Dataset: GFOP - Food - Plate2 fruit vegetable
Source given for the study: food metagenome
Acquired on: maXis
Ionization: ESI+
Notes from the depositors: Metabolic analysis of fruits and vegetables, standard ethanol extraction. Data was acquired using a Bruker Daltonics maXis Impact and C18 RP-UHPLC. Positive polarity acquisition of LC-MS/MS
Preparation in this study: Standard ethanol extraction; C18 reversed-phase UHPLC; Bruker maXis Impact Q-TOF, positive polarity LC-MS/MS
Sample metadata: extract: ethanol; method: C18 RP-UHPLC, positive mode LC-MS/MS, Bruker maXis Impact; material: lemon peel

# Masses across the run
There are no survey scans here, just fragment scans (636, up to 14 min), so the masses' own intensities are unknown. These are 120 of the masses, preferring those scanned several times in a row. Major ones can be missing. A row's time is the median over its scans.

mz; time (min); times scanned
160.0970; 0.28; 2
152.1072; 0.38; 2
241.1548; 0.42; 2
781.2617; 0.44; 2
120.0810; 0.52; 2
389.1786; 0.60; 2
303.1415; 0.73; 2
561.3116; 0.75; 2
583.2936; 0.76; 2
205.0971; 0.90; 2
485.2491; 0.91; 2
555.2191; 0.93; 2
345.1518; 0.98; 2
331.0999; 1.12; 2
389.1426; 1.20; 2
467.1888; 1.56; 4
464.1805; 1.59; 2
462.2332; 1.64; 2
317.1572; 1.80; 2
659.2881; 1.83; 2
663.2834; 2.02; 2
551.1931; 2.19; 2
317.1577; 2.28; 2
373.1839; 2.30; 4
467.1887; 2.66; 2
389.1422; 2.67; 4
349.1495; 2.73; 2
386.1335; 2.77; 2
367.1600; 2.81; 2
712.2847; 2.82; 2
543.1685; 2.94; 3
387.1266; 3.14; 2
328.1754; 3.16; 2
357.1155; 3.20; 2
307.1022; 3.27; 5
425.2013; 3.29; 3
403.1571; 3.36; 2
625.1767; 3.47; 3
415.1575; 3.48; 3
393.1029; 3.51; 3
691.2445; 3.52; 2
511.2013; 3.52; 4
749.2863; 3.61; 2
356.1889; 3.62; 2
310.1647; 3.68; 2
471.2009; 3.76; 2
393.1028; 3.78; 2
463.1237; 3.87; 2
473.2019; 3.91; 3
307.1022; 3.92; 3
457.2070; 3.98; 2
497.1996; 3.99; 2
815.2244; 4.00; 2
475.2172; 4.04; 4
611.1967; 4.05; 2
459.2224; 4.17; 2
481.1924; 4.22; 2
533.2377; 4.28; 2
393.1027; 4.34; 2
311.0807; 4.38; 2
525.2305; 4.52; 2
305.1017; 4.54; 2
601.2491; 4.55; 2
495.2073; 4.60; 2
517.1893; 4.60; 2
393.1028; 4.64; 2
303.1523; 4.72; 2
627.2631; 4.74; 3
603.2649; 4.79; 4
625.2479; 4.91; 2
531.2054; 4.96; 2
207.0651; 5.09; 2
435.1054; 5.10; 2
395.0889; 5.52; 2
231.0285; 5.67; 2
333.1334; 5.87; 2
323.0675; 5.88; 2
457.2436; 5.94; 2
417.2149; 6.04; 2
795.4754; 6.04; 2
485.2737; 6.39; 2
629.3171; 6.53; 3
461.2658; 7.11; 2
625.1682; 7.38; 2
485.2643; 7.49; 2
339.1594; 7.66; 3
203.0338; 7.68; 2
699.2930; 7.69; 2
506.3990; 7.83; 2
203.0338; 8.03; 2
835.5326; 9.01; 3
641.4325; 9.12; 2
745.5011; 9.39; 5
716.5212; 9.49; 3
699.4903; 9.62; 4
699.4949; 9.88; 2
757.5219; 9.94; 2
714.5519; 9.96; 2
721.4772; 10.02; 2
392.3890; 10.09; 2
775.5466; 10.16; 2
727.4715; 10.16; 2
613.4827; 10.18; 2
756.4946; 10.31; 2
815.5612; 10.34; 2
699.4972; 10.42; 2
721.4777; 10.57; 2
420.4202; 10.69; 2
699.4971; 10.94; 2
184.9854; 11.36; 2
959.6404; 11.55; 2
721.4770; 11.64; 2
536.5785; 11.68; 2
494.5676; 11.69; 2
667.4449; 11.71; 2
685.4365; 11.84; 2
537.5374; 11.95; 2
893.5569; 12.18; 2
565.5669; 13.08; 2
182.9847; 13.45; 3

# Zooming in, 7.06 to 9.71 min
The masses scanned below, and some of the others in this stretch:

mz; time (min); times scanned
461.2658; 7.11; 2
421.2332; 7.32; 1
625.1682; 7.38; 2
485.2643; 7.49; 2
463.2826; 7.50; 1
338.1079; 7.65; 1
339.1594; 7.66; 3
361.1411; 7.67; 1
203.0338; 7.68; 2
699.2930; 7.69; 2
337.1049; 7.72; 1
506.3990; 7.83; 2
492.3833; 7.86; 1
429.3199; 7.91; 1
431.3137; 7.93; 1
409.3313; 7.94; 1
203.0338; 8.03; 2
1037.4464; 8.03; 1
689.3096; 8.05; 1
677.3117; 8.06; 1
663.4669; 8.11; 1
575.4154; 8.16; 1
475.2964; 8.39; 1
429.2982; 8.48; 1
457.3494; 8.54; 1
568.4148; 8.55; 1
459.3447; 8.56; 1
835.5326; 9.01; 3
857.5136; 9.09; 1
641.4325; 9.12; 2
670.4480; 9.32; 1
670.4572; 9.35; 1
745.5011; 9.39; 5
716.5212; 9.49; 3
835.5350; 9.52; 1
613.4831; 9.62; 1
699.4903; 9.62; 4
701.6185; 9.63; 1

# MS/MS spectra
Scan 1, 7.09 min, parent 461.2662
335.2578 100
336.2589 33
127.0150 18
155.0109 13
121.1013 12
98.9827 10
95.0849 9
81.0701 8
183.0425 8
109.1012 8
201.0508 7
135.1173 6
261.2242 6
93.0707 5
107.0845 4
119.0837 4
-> Likely formula C23H41O7P ([M+H]+, ion C23H42O7P+). Confidence 1.00. Class: Glycerophospholipids.
Structure candidates for C23H41O7P [M+H]+, most likely first: CCC=CCC=CCC=CCCCCCCCC(=O)OCC(O)COP(=O)(O)OCC (0.44) | CCC=CCC=CCC=CCCCCCCCC(=O)OC(CO)COP(=O)(O)OCC (in silico) (0.04) | something else (0.52)
Peak assignments: m/z 335.2578 C21H35O3+ | m/z 183.0425 C5H12O5P+ | m/z 155.0109 C3H8O5P+ | m/z 135.1173 C10H15+ | m/z 127.0150 C2H8O4P+ | m/z 121.1013 C9H13+ | m/z 109.1012 C8H13+ | m/z 107.0845 C8H11+ | m/z 95.0849 C7H11+ | m/z 93.0707 C7H9+ | m/z 81.0701 C6H9+

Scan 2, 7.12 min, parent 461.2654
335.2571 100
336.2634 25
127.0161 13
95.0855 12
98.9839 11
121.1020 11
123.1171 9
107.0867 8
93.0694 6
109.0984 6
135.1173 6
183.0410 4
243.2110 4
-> Likely formula C23H41O7P ([M+H]+, ion C23H42O7P+). Confidence 0.99. Class: Glycerophospholipids.
Structure candidates for C23H41O7P [M+H]+, most likely first: CCC=CCC=CCC=CCCCCCCCC(=O)OCC(O)COP(=O)(O)OCC (0.44) | CCC=CCC=CCC=CCCCCCCCC(=O)OC(CO)COP(=O)(O)OCC (in silico) (0.04) | something else (0.52)
Peak assignments: m/z 335.2571 C21H35O3+ | m/z 243.2110 C18H27+ | m/z 183.0410 C5H12O5P+ | m/z 135.1173 C10H15+ | m/z 127.0161 C2H8O4P+ | m/z 123.1171 C9H15+ | m/z 121.1020 C9H13+ | m/z 98.9839 H4O4P+ | m/z 95.0855 C7H11+ | m/z 93.0694 C7H9+

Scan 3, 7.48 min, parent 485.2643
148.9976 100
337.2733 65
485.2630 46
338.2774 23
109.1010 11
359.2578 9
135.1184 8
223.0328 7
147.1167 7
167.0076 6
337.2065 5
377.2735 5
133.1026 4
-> [M+Na]+ of C23H43O7P; a weak lead is CCCCCC=CCC=CCCCCCCCC(=O)OCC(O)COP(=O)(O)OCC or something close to it. Confidence 0.52. Class: Glycerophospholipids.
Structure candidates for C23H43O7P [M+Na]+, most likely first: CCCCCC=CCC=CCCCCCCCC(=O)OCC(O)COP(=O)(O)OCC (0.35) | CCCCCC=CCC=CCCCCCCCC(=O)OCC(O)COP(=O)(OC)OC (in silico) (0.07) | something else (0.58)
Peak assignments: m/z 485.2630 C23H43NaO7P+ (precursor) | m/z 337.2733 C21H37O3+ | m/z 167.0076 C2H9NaO5P+ | m/z 148.9976 C2H7NaO4P+ | m/z 147.1167 C11H15+ | m/z 109.1010 C8H13+

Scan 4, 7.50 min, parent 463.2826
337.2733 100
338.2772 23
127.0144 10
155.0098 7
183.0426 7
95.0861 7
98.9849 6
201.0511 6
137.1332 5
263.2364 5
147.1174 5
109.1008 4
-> Appears at about the same time as scan 3, and together they fit one molecule, C23H43O7P, as [M+Na]+ there and [M+H]+ here. [M+H]+ of C23H43O7P; a weak lead is CCCCCC=CCC=CCCCCCCCC(=O)OCC(O)COP(=O)(O)OCC or something close to it. Confidence 0.53. Class: Glycerophospholipids.
Structure candidates for C23H43O7P [M+H]+, most likely first: CCCCCC=CCC=CCCCCCCCC(=O)OCC(O)COP(=O)(O)OCC (0.41) | CCCCCC=CCC=CCCCCCCCC(=O)OC(CO)COP(=O)(O)OCC (in silico) (0.05) | something else (0.54)
Peak assignments: m/z 337.2733 C21H37O3+ | m/z 263.2364 C18H31O+ | m/z 155.0098 C3H8O5P+ | m/z 147.1174 C11H15+ | m/z 137.1332 C10H17+ | m/z 127.0144 C2H8O4P+ | m/z 109.1008 C8H13+ | m/z 98.9849 H4O4P+ | m/z 95.0861 C7H11+

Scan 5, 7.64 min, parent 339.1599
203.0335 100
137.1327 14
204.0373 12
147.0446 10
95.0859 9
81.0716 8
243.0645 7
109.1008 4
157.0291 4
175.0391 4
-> [M+H]+ of C21H22O4; probably 8-geranyloxypsoralen, CC(C)=CCCC(C)=CCOc1c2occc2cc2ccc(=O)oc12 or a near isomer. Confidence 0.71. Class: Coumarins and derivatives.
Structure candidates for C21H22O4 [M+H]+, most likely first: 8-geranyloxypsoralen, CC(C)=CCCC(C)=CCOc1c2occc2cc2ccc(=O)oc12 (0.26) | CC1=C(COc2c3occc3cc3ccc(=O)oc23)CC(C)(C)CC1 (0.08) | something else (0.66)
Peak assignments: m/z 243.0645 C14H11O4+ (loss of C7H12) | m/z 203.0335 C11H7O4+ | m/z 175.0391 C10H7O3+ | m/z 147.0446 C9H7O2+ | m/z 137.1327 C10H17+ | m/z 109.1008 C8H13+ | m/z 95.0859 C7H11+

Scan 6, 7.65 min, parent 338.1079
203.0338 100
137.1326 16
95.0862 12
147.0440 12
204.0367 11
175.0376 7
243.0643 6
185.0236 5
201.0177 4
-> Ranked ion formulas (unconfirmed): C12H20NO10+ 0.79. Under C12H20NO10+: fragment formulas: 203.0338 C11H7O4+, 147.0440 C9H7O2+, 95.0862 C7H11+. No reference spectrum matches.

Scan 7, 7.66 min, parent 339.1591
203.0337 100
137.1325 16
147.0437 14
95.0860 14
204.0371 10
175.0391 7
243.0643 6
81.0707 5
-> [M+H]+ of C21H22O4; probably 8-geranyloxypsoralen, CC(C)=CCCC(C)=CCOc1c2occc2cc2ccc(=O)oc12 or a near isomer. Confidence 0.71. Class: Coumarins and derivatives.
Structure candidates for C21H22O4 [M+H]+, most likely first: 8-geranyloxypsoralen, CC(C)=CCCC(C)=CCOc1c2occc2cc2ccc(=O)oc12 (0.26) | CC1=C(COc2c3occc3cc3ccc(=O)oc23)CC(C)(C)CC1 (0.08) | something else (0.66)
Peak assignments: m/z 243.0643 C14H11O4+ (loss of C7H12) | m/z 203.0337 C11H7O4+ | m/z 175.0391 C10H7O3+ | m/z 147.0437 C9H7O2+ | m/z 137.1325 C10H17+ | m/z 95.0860 C7H11+ | m/z 81.0707 C6H9+

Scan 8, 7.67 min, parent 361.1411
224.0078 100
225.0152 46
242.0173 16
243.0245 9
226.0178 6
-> Elutes with scan 5, and the two masses fit one molecule, C21H22O4, as [M+H]+ there and [M+Na]+ here. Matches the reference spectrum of 8-geranyloxypsoralen. Formula C21H22O4, ion [M+Na]+, structure CC(C)=CCCC(C)=CCOc1c2occc2cc2ccc(=O)oc12. Regioisomers cannot be ruled out by MS2. Compound class: Prenol lipids.
Peak assignments: m/z 225.0152 C11H6NaO4+

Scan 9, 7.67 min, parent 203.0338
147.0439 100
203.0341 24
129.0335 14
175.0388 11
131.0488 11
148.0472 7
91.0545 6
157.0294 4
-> Ion formula C11H7O4+; adduct and structure open. Confidence 1.00. Class: Coumarins and derivatives.
Peak assignments: m/z 203.0341 C11H7O4+ (precursor) | m/z 175.0388 C10H7O3+ (loss of CO) | m/z 147.0439 C9H7O2+ (loss of C2O2) | m/z 131.0488 C9H7O+ (loss of C2O3) | m/z 129.0335 C9H5O+ (loss of C2H2O3)

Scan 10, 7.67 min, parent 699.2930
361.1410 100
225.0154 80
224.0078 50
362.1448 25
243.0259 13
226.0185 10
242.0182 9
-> Elutes with scan 5, and together they fit one molecule, C21H22O4, as [M+H]+ there and [2M+Na]+ here. The ion is then C42H44NaO8+.
Peak assignments: m/z 361.1410 C21H22NaO4+ | m/z 243.0259 C11H8NaO5+ | m/z 225.0154 C11H6NaO4+

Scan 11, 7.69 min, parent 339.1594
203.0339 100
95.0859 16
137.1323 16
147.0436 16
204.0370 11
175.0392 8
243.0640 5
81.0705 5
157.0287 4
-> [M+H]+ of C21H22O4; probably 8-geranyloxypsoralen, CC(C)=CCCC(C)=CCOc1c2occc2cc2ccc(=O)oc12 or a near isomer. Confidence 0.71. Class: Coumarins and derivatives.
Structure candidates for C21H22O4 [M+H]+, most likely first: 8-geranyloxypsoralen, CC(C)=CCCC(C)=CCOc1c2occc2cc2ccc(=O)oc12 (0.26) | CC1=C(COc2c3occc3cc3ccc(=O)oc23)CC(C)(C)CC1 (0.08) | something else (0.66)
Peak assignments: m/z 203.0339 C11H7O4+ | m/z 175.0392 C10H7O3+ | m/z 147.0436 C9H7O2+ | m/z 137.1323 C10H17+ | m/z 95.0859 C7H11+ | m/z 81.0705 C6H9+

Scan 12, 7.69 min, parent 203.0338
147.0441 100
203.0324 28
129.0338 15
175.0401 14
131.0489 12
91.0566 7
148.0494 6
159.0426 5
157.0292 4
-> Ion formula C11H7O4+; adduct and structure open. Confidence 1.00. Class: Coumarins and derivatives.
Peak assignments: m/z 203.0324 C11H7O4+ (precursor) | m/z 147.0441 C9H7O2+ (loss of C2O2) | m/z 131.0489 C9H7O+ (loss of C2O3) | m/z 129.0338 C9H5O+ (loss of C2H2O3)

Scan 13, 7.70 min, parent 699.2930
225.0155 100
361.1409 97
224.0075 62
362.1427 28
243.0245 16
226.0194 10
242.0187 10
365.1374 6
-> Appears at about the same time as scan 5, and the two masses fit one molecule, C21H22O4, as [M+H]+ there and [2M+Na]+ here. So this ion is probably C42H44NaO8+.
Peak assignments: m/z 365.1374 C22H21O5+ | m/z 361.1409 C21H22NaO4+ | m/z 225.0155 C11H6NaO4+

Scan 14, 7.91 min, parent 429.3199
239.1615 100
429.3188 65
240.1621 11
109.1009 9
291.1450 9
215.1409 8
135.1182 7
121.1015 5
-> Small ions: 121.1015 C9H13+, 109.1009 C8H13+. No formula scored well. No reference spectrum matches.

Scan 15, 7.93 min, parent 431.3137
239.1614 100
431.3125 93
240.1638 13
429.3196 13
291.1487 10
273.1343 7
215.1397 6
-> Best ion formula, uncertain: C25H44NaO4+. This ion alone may not settle the call. Confidence 0.83.
Peak assignments: m/z 431.3125 C25H44NaO4+ (precursor) | m/z 239.1614 C12H24NaO3+ | m/z 215.1397 C13H20NaO+

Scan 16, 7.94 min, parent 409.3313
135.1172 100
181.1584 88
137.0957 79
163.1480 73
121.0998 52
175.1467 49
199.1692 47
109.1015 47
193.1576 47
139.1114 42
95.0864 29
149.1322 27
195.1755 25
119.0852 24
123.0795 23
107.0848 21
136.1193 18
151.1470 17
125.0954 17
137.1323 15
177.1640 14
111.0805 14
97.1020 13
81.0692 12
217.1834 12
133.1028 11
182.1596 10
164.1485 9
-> Best ion formula, uncertain: C25H45O4+. Confidence 0.85.
Peak assignments: m/z 199.1692 C12H23O2+ | m/z 193.1576 C13H21O+ | m/z 181.1584 C12H21O+ | m/z 177.1640 C13H21+ | m/z 163.1480 C12H19+ | m/z 151.1470 C11H19+ | m/z 149.1322 C11H17+ | m/z 139.1114 C9H15O+ | m/z 137.1323 C10H17+ | m/z 137.0957 C9H13O+ | m/z 135.1172 C10H15+ | m/z 125.0954 C8H13O+ | m/z 123.0795 C8H11O+ | m/z 119.0852 C9H11+ | m/z 111.0805 C7H11O+ | m/z 109.1015 C8H13+ | m/z 107.0848 C8H11+ | m/z 97.1020 C7H13+ | m/z 95.0864 C7H11+ | m/z 81.0692 C6H9+

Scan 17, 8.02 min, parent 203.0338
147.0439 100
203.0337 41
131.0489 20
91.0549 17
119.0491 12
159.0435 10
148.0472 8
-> Likely formula C11H6O4 ([M+H]+, ion C11H7O4+). Confidence 1.00. Class: Coumarins and derivatives.
Peak assignments: m/z 203.0337 C11H7O4+ (precursor) | m/z 159.0435 C10H7O2+ (loss of CO2) | m/z 147.0439 C9H7O2+ (loss of C2O2) | m/z 131.0489 C9H7O+ (loss of C2O3) | m/z 119.0491 C8H7O+ (loss of C3O3)

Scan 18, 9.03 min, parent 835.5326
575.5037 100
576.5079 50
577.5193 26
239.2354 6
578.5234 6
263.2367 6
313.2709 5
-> A weak lead: PI 34:2, C43H79O13P, [M+H]+. Confidence 0.57.
Peak assignments: m/z 577.5193 C37H69O4+ | m/z 575.5037 C37H67O4+ | m/z 263.2367 C18H31O+

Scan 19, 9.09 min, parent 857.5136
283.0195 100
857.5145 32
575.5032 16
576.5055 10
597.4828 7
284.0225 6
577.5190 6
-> Appears at about the same time as scan 18, and the two masses fit one molecule, C43H79O13P, as [M+H]+ there and [M+Na]+ here. So this ion is probably C43H79NaO13P+.
Peak assignments: m/z 857.5145 C43H79NaO13P+ (precursor) | m/z 597.4828 C37H66NaO4+ | m/z 577.5190 C37H69O4+ | m/z 575.5032 C37H67O4+ | m/z 283.0195 C6H13NaO9P+

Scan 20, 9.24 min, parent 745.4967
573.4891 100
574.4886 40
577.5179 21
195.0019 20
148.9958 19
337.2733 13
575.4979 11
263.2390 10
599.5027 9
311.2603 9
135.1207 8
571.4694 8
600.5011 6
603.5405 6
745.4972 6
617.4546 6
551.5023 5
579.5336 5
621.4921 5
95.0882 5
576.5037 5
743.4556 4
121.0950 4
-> Best ion formula, uncertain: C38H75NaO10P+.
Peak assignments: m/z 745.4972 C38H75NaO10P+ (precursor) | m/z 617.4546 C34H66O7P+ | m/z 573.4891 C37H65O4+ | m/z 337.2733 C21H37O3+ | m/z 195.0019 C3H9NaO6P+

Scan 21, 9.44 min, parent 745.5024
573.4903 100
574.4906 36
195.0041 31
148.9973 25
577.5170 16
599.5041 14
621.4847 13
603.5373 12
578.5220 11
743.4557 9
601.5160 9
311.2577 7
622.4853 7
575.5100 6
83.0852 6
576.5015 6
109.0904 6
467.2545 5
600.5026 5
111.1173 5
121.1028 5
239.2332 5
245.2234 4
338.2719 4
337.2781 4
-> Ion formula C40H74O10P+; adduct and structure open.

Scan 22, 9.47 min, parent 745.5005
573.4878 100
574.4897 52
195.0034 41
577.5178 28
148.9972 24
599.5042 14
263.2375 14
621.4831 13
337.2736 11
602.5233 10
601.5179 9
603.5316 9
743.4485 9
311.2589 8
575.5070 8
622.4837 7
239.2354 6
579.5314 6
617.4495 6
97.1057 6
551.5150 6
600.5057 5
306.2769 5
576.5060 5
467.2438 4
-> Best ion formula, uncertain: C40H74O10P+.
Peak assignments: m/z 621.4831 C34H70O7P+ | m/z 601.5179 C39H69O4+ | m/z 599.5042 C39H67O4+ | m/z 577.5178 C37H69O4+ | m/z 573.4878 C37H65O4+ | m/z 337.2736 C21H37O3+ | m/z 263.2375 C18H31O+

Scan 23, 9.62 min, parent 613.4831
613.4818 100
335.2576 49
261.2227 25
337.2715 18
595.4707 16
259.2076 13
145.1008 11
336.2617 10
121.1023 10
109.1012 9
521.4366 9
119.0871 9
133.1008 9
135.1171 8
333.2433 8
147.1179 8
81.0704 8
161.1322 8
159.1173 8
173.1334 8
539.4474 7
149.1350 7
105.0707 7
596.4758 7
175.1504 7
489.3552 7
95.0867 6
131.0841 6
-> Likely formula C39H64O5 ([M+H]+, ion C39H65O5+). Confidence 0.93. Class: Glycerolipids.
Peak assignments: m/z 613.4818 C39H65O5+ (precursor) | m/z 595.4707 C39H63O4+ (loss of H2O) | m/z 521.4366 C36H57O2+ (loss of C3H8O3) | m/z 335.2576 C21H35O3+ | m/z 333.2433 C21H33O3+ | m/z 161.1322 C12H17+ | m/z 159.1173 C12H15+ | m/z 145.1008 C11H13+ | m/z 135.1171 C10H15+ | m/z 133.1008 C10H13+ | m/z 109.1012 C8H13+ | m/z 105.0707 C8H9+ | m/z 81.0704 C6H9+

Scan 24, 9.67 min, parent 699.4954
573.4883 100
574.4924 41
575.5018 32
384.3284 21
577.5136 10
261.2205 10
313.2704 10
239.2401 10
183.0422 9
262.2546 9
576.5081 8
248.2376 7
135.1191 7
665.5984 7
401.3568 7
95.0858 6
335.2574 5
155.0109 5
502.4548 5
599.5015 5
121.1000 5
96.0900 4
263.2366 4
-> [M+H]+ of C39H71O8P; a weak lead is CCC=CCC=CCC=CCCCCCCCC(=O)OC(COC(=O)CCCCCCCCCCCCCCC)COP(=O)(O)OCC or something close to it. Confidence 0.61. Class: Glycerophospholipids. This scan alone may not settle the call.
Peak assignments: m/z 599.5015 C39H67O4+ | m/z 575.5018 C37H67O4+ | m/z 573.4883 C37H65O4+ | m/z 335.2574 C21H35O3+ | m/z 263.2366 C18H31O+ | m/z 261.2205 C18H29O+ | m/z 183.0422 C5H12O5P+ | m/z 155.0109 C3H8O5P+ | m/z 95.0858 C7H11+

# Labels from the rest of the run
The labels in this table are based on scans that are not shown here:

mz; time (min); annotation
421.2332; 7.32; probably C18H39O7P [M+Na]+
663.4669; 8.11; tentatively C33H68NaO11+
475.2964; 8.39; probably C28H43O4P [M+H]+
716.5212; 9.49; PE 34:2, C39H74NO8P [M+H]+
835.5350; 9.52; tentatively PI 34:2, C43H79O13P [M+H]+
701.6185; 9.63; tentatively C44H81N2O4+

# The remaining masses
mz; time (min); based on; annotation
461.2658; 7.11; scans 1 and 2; probably C23H41O7P [M+H]+
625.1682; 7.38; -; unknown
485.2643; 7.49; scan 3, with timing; probably [M+Na]+ of the molecule that gives 463.2826 (tentatively CCCCCC=CCC=CCCCCCCCC(=O)OCC(O)COP(=O)(O)OCC or an isomer)
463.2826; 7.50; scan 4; tentatively CCCCCC=CCC=CCCCCCCCC(=O)OCC(O)COP(=O)(O)OCC or an isomer, C23H43O7P [M+H]+
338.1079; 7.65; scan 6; unknown
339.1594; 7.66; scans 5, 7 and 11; likely 8-geranyloxypsoralen or an isomer, C21H22O4 [M+H]+
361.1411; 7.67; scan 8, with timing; probably [M+Na]+ of the molecule that gives 339.1594 (likely 8-geranyloxypsoralen or an isomer)
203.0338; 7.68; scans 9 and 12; C11H7O4+
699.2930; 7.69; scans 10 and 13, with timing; probably [2M+Na]+ of the molecule that gives 339.1594 (likely 8-geranyloxypsoralen or an isomer)
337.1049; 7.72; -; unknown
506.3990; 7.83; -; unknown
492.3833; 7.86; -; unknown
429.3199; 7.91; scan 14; unknown
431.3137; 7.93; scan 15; tentatively C25H44NaO4+
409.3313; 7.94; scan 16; tentatively C25H45O4+
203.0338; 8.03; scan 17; probably C11H6O4 [M+H]+
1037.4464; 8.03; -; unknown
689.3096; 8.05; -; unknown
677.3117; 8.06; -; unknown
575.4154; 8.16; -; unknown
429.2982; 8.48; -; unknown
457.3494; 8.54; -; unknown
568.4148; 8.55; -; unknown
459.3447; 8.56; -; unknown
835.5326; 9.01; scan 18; tentatively PI 34:2, C43H79O13P [M+H]+
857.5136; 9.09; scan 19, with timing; probably [M+Na]+ of the molecule that gives 835.5326 (tentatively PI 34:2)
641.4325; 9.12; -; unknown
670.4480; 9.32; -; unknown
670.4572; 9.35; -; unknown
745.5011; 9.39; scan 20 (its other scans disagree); tentatively C38H75NaO10P+
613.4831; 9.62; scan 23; probably C39H64O5 [M+H]+
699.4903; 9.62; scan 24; tentatively CCC=CCC=CCC=CCCCCCCCC(=O)OC(COC(=O)CCCCCCCCCCCCCCC)COP(=O)(O)OCC or an isomer, C39H71O8P [M+H]+

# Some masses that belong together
- At 7.50 min, 2 masses probably come from one molecule, tentatively CCCCCC=CCC=CCCCCCCCC(=O)OCC(O)COP(=O)(O)OCC or an isomer (C23H43O7P): 463.2826 [M+H]+ and 485.2643 [M+Na]+.
- At 7.66 min, 3 masses probably come from one molecule, likely 8-geranyloxypsoralen or an isomer (C21H22O4): 339.1594 [M+H]+, 361.1411 [M+Na]+ and 699.2930 [2M+Na]+.
- At 9.01 min, 2 masses probably come from one molecule, tentatively PI 34:2 (C43H79O13P): 835.5326 [M+H]+ and 857.5136 [M+Na]+.